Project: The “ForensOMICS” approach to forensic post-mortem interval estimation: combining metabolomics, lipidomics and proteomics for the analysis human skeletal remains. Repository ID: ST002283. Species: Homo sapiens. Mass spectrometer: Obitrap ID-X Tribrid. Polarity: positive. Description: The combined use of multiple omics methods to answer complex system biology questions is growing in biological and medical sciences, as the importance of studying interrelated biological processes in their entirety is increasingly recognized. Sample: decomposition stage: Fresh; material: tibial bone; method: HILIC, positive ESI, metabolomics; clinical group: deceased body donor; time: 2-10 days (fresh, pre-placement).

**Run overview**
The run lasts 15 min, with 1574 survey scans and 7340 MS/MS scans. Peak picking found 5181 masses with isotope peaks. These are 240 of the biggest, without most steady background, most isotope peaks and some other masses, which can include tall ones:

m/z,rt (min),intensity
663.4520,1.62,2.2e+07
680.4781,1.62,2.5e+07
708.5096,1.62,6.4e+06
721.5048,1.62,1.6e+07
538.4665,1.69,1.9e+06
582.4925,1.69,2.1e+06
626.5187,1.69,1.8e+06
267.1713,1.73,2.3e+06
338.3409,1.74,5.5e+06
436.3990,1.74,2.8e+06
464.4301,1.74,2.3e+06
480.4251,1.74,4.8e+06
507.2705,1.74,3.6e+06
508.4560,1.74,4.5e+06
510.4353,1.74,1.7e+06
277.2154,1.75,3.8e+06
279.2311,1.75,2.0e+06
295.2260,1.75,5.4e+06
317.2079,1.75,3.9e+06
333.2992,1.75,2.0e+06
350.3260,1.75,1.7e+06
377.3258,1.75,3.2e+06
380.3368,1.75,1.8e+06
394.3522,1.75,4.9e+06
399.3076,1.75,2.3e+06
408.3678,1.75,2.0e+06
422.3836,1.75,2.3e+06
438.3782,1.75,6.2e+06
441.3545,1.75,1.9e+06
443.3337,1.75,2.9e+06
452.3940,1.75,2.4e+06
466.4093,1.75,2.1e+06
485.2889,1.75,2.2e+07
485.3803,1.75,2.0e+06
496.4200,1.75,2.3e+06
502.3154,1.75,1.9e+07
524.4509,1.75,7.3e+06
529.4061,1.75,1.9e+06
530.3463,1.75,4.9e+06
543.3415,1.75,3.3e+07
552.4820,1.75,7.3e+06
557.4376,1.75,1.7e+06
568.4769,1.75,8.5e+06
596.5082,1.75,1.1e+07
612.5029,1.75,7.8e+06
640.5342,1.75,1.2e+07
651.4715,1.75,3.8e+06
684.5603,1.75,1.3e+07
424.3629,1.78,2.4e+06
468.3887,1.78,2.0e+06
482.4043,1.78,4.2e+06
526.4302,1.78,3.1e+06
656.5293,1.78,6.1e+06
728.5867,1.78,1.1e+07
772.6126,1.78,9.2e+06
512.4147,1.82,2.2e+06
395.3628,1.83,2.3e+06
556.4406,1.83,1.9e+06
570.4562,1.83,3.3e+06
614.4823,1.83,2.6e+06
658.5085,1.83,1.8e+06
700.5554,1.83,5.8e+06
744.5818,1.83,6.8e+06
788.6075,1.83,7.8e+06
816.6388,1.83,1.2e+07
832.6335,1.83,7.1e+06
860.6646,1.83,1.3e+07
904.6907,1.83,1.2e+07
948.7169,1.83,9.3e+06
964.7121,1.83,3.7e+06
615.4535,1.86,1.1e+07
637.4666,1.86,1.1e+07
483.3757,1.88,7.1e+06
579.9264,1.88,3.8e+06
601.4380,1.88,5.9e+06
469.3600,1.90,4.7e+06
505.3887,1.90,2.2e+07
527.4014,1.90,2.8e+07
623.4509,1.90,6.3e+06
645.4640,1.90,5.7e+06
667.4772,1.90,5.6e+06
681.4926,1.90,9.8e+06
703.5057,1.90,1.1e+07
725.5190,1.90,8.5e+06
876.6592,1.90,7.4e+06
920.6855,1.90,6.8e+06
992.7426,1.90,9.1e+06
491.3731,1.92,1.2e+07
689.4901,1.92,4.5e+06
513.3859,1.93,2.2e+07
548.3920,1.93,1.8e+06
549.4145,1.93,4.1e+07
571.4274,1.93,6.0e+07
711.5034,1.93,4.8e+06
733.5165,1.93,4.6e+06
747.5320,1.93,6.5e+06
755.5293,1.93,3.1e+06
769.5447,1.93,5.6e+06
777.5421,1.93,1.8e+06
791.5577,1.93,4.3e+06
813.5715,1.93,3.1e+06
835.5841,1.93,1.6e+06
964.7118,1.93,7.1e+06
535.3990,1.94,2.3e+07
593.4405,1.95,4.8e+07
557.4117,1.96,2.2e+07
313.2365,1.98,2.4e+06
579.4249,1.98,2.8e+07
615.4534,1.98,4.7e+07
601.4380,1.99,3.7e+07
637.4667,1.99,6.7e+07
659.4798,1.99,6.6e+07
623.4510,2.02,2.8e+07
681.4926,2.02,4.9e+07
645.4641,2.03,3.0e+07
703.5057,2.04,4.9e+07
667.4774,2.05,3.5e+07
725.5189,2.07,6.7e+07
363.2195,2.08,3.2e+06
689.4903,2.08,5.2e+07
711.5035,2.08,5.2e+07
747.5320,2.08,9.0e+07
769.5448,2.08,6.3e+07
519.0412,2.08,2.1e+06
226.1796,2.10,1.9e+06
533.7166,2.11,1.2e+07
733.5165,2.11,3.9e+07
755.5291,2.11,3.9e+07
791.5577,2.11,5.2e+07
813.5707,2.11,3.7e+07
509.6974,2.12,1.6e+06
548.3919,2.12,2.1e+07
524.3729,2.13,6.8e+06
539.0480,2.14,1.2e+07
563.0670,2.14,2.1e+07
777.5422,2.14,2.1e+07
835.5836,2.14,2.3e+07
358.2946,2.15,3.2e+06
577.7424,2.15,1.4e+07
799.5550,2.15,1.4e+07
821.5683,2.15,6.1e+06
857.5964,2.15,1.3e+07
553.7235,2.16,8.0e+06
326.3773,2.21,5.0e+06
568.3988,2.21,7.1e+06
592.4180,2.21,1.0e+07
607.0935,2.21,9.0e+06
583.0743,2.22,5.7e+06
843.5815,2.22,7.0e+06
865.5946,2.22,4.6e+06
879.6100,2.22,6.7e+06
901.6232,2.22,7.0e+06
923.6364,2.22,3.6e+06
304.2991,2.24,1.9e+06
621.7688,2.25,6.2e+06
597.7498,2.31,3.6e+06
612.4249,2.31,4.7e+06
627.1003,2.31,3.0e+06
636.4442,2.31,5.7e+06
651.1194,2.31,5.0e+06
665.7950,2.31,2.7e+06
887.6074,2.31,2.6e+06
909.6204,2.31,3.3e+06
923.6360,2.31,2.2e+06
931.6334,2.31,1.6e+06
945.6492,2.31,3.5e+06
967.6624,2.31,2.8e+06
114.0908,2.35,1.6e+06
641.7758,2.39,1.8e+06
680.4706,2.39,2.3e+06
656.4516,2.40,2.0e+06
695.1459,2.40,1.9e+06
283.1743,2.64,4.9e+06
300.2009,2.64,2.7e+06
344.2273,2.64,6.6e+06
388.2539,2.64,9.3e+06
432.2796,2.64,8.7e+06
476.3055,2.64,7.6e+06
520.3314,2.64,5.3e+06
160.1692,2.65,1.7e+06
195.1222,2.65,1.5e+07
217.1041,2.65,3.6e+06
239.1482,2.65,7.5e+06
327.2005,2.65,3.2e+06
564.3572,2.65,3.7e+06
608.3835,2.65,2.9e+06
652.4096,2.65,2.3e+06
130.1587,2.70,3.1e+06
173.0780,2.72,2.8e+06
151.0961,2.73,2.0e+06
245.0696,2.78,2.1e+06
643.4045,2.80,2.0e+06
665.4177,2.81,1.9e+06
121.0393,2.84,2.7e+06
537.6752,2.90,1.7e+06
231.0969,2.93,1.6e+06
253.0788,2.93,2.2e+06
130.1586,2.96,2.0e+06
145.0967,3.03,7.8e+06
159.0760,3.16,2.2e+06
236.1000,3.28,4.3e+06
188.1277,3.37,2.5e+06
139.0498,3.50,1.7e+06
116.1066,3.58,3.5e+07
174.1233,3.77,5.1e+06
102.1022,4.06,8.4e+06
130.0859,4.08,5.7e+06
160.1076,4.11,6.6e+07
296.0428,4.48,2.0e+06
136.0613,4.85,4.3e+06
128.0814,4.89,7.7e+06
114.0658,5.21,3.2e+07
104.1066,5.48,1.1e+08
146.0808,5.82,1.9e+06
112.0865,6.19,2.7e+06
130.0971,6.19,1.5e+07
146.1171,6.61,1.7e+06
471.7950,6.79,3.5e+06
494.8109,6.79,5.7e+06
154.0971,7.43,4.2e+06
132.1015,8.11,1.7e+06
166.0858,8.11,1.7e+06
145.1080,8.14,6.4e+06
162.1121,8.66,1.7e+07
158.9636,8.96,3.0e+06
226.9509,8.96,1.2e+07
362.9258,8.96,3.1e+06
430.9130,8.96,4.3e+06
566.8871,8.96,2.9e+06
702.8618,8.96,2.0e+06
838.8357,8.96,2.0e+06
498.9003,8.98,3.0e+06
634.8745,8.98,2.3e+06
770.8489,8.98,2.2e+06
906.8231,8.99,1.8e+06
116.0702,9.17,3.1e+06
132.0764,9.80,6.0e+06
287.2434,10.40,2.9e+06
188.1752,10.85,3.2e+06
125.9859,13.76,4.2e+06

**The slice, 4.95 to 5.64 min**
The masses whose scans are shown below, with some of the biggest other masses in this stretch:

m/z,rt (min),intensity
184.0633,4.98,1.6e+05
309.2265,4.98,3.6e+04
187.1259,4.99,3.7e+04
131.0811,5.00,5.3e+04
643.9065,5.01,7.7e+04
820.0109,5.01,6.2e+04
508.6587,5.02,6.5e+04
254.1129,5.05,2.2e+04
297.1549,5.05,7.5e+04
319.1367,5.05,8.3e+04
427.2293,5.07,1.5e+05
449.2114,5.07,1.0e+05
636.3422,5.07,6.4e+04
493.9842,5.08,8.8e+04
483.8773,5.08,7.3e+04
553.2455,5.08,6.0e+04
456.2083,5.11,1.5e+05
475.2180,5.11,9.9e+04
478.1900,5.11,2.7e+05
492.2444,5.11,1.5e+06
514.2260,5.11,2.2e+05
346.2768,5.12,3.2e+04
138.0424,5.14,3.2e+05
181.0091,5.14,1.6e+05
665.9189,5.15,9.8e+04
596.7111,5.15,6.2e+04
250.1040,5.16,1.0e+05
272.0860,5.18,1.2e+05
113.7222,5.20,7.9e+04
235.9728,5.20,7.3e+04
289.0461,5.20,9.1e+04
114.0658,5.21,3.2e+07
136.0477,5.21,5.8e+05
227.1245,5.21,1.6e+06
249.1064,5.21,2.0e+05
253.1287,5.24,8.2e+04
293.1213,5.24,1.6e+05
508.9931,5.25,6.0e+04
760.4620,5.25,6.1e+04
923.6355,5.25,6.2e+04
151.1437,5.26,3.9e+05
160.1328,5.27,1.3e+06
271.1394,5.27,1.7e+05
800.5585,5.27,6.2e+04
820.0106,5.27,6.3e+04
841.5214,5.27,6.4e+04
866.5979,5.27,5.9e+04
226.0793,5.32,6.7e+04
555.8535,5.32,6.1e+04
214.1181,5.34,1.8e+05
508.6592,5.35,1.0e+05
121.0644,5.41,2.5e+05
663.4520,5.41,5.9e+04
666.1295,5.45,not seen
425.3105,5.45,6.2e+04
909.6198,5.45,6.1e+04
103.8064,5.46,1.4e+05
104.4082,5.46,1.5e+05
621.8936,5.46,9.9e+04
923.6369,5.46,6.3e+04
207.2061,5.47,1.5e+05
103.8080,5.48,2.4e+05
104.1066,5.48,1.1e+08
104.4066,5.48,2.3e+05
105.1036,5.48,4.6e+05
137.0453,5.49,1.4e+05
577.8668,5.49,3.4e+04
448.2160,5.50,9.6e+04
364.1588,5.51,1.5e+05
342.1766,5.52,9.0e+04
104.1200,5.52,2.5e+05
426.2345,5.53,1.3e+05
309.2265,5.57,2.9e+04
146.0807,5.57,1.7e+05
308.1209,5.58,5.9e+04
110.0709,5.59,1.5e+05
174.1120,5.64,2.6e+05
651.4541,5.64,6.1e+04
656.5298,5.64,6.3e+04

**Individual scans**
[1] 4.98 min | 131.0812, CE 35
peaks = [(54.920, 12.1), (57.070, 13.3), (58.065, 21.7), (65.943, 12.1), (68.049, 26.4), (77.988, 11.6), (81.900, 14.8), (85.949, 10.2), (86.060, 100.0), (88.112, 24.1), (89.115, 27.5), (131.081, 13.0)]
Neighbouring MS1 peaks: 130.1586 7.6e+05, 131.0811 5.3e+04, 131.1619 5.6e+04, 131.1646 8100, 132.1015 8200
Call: Likely formula C5H10N2O2 ([M+H]+, ion C5H11N2O2+). A better scan would help confirm this. The spectrum may be mixed.
Peaks: 131.081: C5H11N2O2+ (precursor) | 86.060: C4H8NO+ (loss of CH3NO) | 68.049: C4H6N+ (loss of CH5NO2) | 58.065: C3H8N+ (loss of C2H3NO2) | 57.070: C4H9+ (loss of CH2N2O2)

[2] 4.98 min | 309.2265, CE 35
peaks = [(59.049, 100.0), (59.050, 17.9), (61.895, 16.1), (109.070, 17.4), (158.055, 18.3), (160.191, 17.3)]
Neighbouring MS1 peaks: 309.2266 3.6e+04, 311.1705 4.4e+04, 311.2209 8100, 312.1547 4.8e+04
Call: Tentatively PPG (5), CC(O)COC(C)COC(C)COC(C)COC(C)CO (C15H32O6, [M+H]+).
Peaks: 59.049: C3H7O+
Ranked candidates for C15H32O6 [M+H]+: PPG (5), CC(O)COC(C)COC(C)COC(C)COC(C)CO, p=0.57 | something else, p=0.43

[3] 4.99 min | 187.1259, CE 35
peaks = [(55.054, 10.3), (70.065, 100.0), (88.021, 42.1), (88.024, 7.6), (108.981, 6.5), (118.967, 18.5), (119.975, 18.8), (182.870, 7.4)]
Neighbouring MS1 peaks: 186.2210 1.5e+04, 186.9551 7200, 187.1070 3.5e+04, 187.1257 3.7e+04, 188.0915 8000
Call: Best ion formula, uncertain: C9H19N2S+. The spectrum may be mixed.
Peaks: 88.021: C3H6NS+ (loss of C6H13N) | 70.065: C4H8N+ | 55.054: C4H7+

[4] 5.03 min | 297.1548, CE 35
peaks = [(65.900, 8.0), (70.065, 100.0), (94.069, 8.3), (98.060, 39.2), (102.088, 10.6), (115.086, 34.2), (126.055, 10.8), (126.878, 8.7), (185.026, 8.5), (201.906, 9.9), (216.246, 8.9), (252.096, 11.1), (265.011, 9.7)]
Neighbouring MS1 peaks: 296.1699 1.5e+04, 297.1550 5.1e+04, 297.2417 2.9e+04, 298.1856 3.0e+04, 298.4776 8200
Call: Best ion formula, uncertain: C13H21N4O4+.
Peaks: 252.096: C11H14N3O4+ (loss of C2H7N) | 126.055: C6H8NO2+ | 115.086: C5H11N2O+ | 98.060: C5H8NO+ | 70.065: C4H8N+

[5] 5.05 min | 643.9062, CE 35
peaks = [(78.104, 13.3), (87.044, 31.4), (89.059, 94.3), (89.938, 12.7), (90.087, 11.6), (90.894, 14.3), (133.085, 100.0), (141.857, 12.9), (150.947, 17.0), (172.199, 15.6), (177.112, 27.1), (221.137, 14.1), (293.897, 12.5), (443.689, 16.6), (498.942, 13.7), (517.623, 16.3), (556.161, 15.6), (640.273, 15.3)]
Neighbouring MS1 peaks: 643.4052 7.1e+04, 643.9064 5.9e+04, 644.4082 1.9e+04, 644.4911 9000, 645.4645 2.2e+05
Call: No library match. No formula scored well. The spectrum may be mixed.

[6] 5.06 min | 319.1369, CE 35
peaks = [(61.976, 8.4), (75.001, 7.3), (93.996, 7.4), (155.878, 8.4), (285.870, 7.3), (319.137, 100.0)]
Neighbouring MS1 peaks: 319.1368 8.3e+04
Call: The ion is C13H20N4NaO4+. This ion alone may not settle the call.

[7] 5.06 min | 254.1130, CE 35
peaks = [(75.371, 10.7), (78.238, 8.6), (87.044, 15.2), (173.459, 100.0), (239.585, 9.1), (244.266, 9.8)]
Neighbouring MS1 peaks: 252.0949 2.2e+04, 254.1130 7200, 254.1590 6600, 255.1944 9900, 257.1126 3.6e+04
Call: Best ion formula, uncertain: C11H16N3O4+. A better scan would help confirm this. Some main peaks are unassigned, so the spectrum may be mixed.

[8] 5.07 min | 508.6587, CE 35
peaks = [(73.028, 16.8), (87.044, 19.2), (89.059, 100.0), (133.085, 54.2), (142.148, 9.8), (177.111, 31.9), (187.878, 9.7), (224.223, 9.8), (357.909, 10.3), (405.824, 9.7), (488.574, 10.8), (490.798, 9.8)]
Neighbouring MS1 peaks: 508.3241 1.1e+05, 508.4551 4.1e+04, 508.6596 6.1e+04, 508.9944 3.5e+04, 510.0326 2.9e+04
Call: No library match. No formula scored well. The spectrum may be mixed.

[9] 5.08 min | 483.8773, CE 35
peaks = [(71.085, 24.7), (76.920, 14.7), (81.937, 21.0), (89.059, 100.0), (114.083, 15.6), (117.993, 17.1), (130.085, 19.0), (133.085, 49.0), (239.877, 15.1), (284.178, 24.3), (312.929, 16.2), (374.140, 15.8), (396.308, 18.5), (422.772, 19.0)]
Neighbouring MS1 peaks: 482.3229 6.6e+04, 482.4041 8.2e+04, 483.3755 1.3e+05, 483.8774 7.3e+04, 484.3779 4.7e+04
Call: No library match. No formula scored well. The spectrum may be mixed.

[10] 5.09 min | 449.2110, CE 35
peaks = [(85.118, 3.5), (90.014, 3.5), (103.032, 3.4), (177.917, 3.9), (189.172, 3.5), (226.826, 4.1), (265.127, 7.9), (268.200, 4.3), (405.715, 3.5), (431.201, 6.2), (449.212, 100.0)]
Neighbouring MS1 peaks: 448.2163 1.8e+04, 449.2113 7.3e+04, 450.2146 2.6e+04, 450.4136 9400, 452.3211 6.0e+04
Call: Best ion formula, uncertain: C18H30N6NaO6+. This ion alone may not settle the call.

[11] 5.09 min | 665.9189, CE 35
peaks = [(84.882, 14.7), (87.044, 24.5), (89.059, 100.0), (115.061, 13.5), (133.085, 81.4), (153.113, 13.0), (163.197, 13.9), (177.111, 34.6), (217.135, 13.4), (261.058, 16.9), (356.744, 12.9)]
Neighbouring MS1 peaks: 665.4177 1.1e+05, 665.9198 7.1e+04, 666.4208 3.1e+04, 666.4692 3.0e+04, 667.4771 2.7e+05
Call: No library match. No formula scored well. The spectrum may be mixed.

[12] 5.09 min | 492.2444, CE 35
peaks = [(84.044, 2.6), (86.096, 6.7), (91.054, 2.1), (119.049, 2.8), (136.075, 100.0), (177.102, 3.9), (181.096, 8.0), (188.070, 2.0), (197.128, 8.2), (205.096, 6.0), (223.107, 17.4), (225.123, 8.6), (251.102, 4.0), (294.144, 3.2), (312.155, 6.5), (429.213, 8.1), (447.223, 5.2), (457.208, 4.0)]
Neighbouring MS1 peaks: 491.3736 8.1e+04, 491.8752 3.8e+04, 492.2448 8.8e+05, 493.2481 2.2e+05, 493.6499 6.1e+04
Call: Likely formula C23H33N5O7 ([M+H]+, ion C23H34N5O7+). Likely class: Polypeptides.
Peaks: 447.223: C22H31N4O6+ (loss of CH3NO) | 429.213: C22H29N4O5+ (loss of CH5NO2) | 312.155: C14H22N3O5+ | 225.123: C11H17N2O3+ | 223.107: C11H15N2O3+ | 205.096: C11H13N2O2+ | 197.128: C10H17N2O2+ | 181.096: C9H13N2O2+ | 136.075: C8H10NO+ | 86.096: C5H12N+
Ranked candidates for C23H33N5O7 [M+H]+: CC(C)CC(NC(=O)C1CCC(=O)N1)C(=O)NC(CO)C(=O)NC(Cc1ccc(O)cc1)C(N)=O (in silico), p=0.14 | something else, p=0.86

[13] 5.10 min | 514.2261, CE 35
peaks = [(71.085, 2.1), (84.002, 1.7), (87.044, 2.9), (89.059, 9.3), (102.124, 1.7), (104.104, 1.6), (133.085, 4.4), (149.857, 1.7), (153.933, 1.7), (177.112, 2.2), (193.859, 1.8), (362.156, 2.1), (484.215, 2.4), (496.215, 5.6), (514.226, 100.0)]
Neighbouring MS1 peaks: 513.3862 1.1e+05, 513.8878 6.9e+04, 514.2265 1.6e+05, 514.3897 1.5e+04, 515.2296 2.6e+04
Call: Elutes with scan 12, and the two masses fit one molecule, C23H33N5O7, as [M+H]+ there and [M+Na]+ here. That would make the ion C23H33N5NaO7+.
Peaks: 514.226: C23H33N5NaO7+ (precursor) | 496.215: C23H31N5NaO6+ (loss of H2O) | 484.215: C22H31N5NaO6+ (loss of CH2O) | 362.156: C17H25NNaO6+ | 177.112: C8H17O4+ | 133.085: C6H13O3+ | 89.059: C4H9O2+ | 87.044: C4H7O2+ | 71.085: C5H11+

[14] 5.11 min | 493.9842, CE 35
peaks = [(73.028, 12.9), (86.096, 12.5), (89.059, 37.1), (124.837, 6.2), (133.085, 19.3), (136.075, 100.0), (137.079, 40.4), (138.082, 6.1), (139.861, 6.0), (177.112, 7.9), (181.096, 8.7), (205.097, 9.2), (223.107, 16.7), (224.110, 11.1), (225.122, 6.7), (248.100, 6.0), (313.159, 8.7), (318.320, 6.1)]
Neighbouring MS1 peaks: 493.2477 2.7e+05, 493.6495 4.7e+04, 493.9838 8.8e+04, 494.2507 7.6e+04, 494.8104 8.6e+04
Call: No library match. No formula scored well. The spectrum may be mixed.

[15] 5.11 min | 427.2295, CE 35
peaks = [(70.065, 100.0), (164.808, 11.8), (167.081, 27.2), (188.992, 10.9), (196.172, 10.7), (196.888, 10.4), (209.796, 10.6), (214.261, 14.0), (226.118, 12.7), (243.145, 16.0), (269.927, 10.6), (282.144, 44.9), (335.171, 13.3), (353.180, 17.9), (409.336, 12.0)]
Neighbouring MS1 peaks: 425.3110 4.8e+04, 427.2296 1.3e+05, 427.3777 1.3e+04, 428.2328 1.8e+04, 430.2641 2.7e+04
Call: Likely formula C18H30N6O6 ([M+H]+, ion C18H31N6O6+).
Peaks: 353.180: C16H25N4O5+ (loss of C2H6N2O) | 335.171: C16H23N4O4+ (loss of C2H8N2O2) | 282.144: C13H20N3O4+ | 243.145: C10H19N4O3+ | 226.118: C10H16N3O3+ | 167.081: C8H11N2O2+ | 70.065: C4H8N+
Ranked candidates for C18H30N6O6 [M+H]+: CC(NC(=O)C1CCCN1C(=O)C1CCCN1C(=O)C(N)CO)C(=O)NCC(N)=O (in silico), p=0.06 | CC(=O)NC(C)C(=O)NC(C)C(=O)N1CCCC1C(=O)NC(C)C(=O)NCC(N)=O (in silico), p=0.05 | something else, p=0.89

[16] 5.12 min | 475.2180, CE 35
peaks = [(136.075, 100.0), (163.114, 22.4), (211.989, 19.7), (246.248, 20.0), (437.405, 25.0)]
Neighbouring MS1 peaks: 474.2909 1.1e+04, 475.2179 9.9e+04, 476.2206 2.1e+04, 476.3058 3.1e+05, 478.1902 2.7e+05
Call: Best ion formula, uncertain: C23H31N4O7+. A better scan would help confirm this.
Peaks: 136.075: C8H10NO+

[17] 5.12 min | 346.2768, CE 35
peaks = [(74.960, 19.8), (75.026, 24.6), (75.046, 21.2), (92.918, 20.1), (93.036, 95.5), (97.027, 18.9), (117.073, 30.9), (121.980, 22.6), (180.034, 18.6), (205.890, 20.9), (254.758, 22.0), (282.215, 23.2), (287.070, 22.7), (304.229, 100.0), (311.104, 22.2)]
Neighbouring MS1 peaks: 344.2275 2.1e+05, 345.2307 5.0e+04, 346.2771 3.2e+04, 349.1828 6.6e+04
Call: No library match. Candidate ion formulas, none certain: C19H40NO2S+, score 0.12. Precursor loses C3H6 to 304.229.

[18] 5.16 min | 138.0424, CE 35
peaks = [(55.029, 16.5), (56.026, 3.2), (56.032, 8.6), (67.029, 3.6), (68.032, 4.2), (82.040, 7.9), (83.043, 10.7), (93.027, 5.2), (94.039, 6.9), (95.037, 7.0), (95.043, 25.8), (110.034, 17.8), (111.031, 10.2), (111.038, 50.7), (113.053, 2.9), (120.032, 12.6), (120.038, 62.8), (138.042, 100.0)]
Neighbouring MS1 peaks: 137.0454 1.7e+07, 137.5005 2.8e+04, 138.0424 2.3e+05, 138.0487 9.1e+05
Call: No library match. No formula scored well. The spectrum may be mixed.

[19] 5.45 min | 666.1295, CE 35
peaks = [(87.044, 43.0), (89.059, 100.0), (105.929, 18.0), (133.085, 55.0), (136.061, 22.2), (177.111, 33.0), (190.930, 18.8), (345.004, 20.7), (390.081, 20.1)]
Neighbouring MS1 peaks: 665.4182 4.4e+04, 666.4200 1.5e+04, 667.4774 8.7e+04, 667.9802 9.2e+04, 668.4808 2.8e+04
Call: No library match. No formula scored well.

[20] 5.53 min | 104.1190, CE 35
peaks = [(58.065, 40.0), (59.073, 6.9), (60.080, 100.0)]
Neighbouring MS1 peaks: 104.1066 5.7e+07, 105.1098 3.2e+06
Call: Likely formula C4H13N3 ([M+H]+, ion C4H14N3+). The spectrum may be mixed.
Peaks: 60.080: C3H10N+ (loss of CH4N2) | 58.065: C3H8N+ (loss of CH6N2)
Ranked candidates: Diethylenetriamine, NCCNCCN as [M+H]+, p=0.13 | N"-ethyl-N"-methylmethanetriamine, CCN(C)C(N)N as [M+H]+, p=0.08 | N"-propan-2-ylmethanetriamine, CC(C)NC(N)N as [M+H]+, p=0.05 | trimethyl-(2-methylhydrazinyl)azanium, CNN[N+](C)(C)C as [M]+, p=0.04 | something else, p=0.70

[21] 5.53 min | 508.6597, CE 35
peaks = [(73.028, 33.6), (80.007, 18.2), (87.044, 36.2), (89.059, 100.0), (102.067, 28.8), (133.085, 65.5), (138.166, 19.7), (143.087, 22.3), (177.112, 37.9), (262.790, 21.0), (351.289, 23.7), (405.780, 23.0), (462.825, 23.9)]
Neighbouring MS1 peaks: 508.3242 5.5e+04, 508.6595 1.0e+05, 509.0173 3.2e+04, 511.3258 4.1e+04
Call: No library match. No formula scored well.

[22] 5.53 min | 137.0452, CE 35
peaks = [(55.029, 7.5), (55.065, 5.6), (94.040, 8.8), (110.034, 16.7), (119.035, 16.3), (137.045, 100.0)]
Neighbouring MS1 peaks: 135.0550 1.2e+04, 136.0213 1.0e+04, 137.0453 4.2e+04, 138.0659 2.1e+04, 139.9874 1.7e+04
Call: Likely formula C5H4N4O ([M+H]+, ion C5H5N4O+).
Peaks: 137.045: C5H5N4O+ (precursor) | 119.035: C5H3N4+ (loss of H2O) | 110.034: C4H4N3O+ (loss of HCN) | 94.040: C4H4N3+ (loss of HNCO) | 55.029: C2H3N2+ (loss of C3H2N2O)
Ranked candidates for C5H4N4O [M+H]+: Hypoxanthine, Oc1ncnc2nc[nH]c12, p=0.36 | Allopurinol, Oc1ncnc2n[nH]cc12, p=0.21 | 3-hydroxyimidazo[4,5-b]pyrazine, On1cnc2nccnc21, p=0.04 | something else, p=0.39

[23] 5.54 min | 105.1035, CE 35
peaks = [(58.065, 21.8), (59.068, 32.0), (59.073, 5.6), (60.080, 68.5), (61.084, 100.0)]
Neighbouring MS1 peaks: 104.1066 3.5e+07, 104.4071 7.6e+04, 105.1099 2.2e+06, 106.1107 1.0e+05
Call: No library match. No formula scored well. The spectrum may be mixed.

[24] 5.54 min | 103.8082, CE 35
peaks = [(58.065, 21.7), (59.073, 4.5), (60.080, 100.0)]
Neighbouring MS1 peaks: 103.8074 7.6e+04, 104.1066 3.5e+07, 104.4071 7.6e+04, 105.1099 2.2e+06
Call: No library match. No formula scored well. The spectrum may be mixed.

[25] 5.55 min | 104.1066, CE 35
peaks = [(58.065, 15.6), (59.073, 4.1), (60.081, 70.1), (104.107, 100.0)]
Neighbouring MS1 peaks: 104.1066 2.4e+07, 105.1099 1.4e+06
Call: [M]+ of C5H14NO; a weak lead is Choline, C[N+](C)(C)CCO or something close to it. Likely class: Organonitrogen compounds.
Peaks: 104.107: C5H14NO+ (precursor) | 60.081: C3H10N+ (loss of C2H4O) | 58.065: C3H8N+ (loss of C2H6O)
Ranked candidates for C5H14NO [M]+: Choline, C[N+](C)(C)CCO, p=0.47 | something else, p=0.53

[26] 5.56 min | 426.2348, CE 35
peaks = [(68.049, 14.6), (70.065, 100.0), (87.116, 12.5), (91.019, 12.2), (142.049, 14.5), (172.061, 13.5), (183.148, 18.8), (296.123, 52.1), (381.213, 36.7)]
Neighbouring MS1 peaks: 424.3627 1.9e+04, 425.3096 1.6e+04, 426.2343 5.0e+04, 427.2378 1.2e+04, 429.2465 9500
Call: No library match. No formula scored well. Precursor loses CH3NO to 381.213.

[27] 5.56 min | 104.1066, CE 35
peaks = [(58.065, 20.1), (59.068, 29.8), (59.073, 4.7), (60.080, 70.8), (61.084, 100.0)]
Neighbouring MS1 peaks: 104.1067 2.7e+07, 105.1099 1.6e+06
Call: [M]+ of C5H14NO: Choline, C[N+](C)(C)CCO. Some main peaks are unassigned, so the spectrum may be mixed.

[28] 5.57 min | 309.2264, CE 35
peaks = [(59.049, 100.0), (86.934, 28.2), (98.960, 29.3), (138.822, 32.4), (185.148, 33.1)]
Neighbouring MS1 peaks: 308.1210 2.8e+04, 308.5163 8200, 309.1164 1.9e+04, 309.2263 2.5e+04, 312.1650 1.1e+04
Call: Best ion formula, uncertain: C15H33O6+. A better scan would help confirm this.

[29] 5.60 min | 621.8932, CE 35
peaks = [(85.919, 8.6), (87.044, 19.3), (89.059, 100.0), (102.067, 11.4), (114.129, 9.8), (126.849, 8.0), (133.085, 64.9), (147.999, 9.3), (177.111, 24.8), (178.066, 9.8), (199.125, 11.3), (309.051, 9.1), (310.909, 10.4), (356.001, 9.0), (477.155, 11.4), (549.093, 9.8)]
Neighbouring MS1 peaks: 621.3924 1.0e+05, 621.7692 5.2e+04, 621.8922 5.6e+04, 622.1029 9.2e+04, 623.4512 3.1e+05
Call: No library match. No formula scored well. The spectrum may be mixed.

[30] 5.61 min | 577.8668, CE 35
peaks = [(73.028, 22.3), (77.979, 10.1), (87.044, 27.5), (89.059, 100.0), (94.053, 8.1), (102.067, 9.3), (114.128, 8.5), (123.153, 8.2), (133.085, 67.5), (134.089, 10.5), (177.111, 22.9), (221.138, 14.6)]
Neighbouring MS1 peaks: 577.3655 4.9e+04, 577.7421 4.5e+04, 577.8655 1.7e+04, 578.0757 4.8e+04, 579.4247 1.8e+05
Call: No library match. No formula scored well. The spectrum may be mixed.

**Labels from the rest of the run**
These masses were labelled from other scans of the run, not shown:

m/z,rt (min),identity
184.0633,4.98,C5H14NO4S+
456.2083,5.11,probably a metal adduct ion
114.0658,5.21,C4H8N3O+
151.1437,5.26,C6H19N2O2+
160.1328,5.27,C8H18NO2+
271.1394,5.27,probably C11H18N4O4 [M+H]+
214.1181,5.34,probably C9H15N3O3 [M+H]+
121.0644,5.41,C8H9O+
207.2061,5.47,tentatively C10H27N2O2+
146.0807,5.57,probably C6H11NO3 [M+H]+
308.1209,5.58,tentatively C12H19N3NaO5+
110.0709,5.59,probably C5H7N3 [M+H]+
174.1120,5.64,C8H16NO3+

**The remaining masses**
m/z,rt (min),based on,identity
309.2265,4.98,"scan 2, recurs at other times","tentatively PPG (5), C15H32O6 [M+H]+, usually a lab contaminant (perhaps background, or a peak's tail)"
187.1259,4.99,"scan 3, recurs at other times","tentatively C9H19N2S+ (the spectrum may be mixed) (perhaps background, or a peak's tail)"
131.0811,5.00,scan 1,probably C5H10N2O2 [M+H]+ (the spectrum may be mixed)
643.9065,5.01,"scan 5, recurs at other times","no label (perhaps background, or a peak's tail)"
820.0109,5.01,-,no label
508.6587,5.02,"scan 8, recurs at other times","no label (perhaps background, or a peak's tail)"
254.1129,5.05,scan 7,tentatively C11H16N3O4+ (the spectrum may be mixed)
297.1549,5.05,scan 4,tentatively C13H21N4O4+
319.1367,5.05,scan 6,probably C13H20N4NaO4+
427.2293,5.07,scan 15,probably C18H30N6O6 [M+H]+
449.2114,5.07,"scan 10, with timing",probably [M+Na]+ of the molecule that gives 427.2293 (C18H30N6O6)
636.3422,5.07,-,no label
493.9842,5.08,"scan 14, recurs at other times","no label (perhaps background, or a peak's tail)"
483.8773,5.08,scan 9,no label
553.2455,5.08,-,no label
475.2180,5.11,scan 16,tentatively C23H31N4O7+
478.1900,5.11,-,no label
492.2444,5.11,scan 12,probably C23H33N5O7 [M+H]+
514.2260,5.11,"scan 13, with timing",probably [M+Na]+ of the molecule that gives 492.2444 (C23H33N5O7)
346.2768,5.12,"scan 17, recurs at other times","no label (perhaps background, or a peak's tail)"
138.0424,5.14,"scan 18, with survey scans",probably an isotope peak of 137.0454
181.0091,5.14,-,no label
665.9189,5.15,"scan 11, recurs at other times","no label (perhaps background, or a peak's tail)"
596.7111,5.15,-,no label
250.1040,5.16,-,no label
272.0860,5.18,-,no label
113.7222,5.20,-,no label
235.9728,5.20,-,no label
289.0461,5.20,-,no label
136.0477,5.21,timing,probably [M+Na]+ of the molecule that gives 114.0658 (C4H7N3O)
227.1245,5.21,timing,probably [2M+H]+ of the molecule that gives 114.0658 (C4H7N3O)
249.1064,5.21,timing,probably [2M+Na]+ of the molecule that gives 114.0658 (C4H7N3O)
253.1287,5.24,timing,probably [M+H-H2O]+ of the molecule that gives 271.1394 (C11H18N4O4)
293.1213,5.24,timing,probably [M+Na]+ of the molecule that gives 271.1394 (C11H18N4O4)
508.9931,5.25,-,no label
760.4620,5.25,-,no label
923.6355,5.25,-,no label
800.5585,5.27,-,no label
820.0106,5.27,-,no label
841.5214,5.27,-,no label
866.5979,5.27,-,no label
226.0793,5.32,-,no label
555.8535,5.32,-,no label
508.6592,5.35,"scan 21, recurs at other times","no label (perhaps background, or a peak's tail)"
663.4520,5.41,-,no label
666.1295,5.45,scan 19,no label
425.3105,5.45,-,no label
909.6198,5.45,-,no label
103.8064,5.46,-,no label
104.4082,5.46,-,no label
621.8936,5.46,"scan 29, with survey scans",probably an isotope peak of 621.3918
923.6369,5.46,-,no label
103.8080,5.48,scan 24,no label
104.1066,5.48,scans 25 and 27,"likely Choline, C5H14NO [M]+ (the spectrum may be mixed)"
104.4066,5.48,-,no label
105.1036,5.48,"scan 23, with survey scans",probably an isotope peak of 104.1066
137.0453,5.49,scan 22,probably C5H4N4O [M+H]+
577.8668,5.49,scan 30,no label
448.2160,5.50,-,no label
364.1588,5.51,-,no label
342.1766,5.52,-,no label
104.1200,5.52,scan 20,probably C4H13N3 [M+H]+ (the spectrum may be mixed)
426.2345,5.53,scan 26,no label
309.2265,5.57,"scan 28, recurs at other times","tentatively C15H33O6+ (perhaps background, or a peak's tail)"
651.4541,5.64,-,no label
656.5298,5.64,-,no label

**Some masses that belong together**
- At 5.07 min, 2 masses probably come from one molecule, C18H30N6O6: 427.2293 [M+H]+ and 449.2114 [M+Na]+.
- At 5.11 min, 2 masses probably come from one molecule, C23H33N5O7: 492.2444 [M+H]+ and 514.2260 [M+Na]+.
- At 5.21 min, 4 masses probably come from one molecule, C4H7N3O: 114.0658 [M+H]+, 136.0477 [M+Na]+, 227.1245 [2M+H]+ and 249.1064 [2M+Na]+.
- At 5.27 min, 3 masses probably come from one molecule, C11H18N4O4: 271.1394 [M+H]+, 293.1213 [M+Na]+ and 253.1287 [M+H-H2O]+.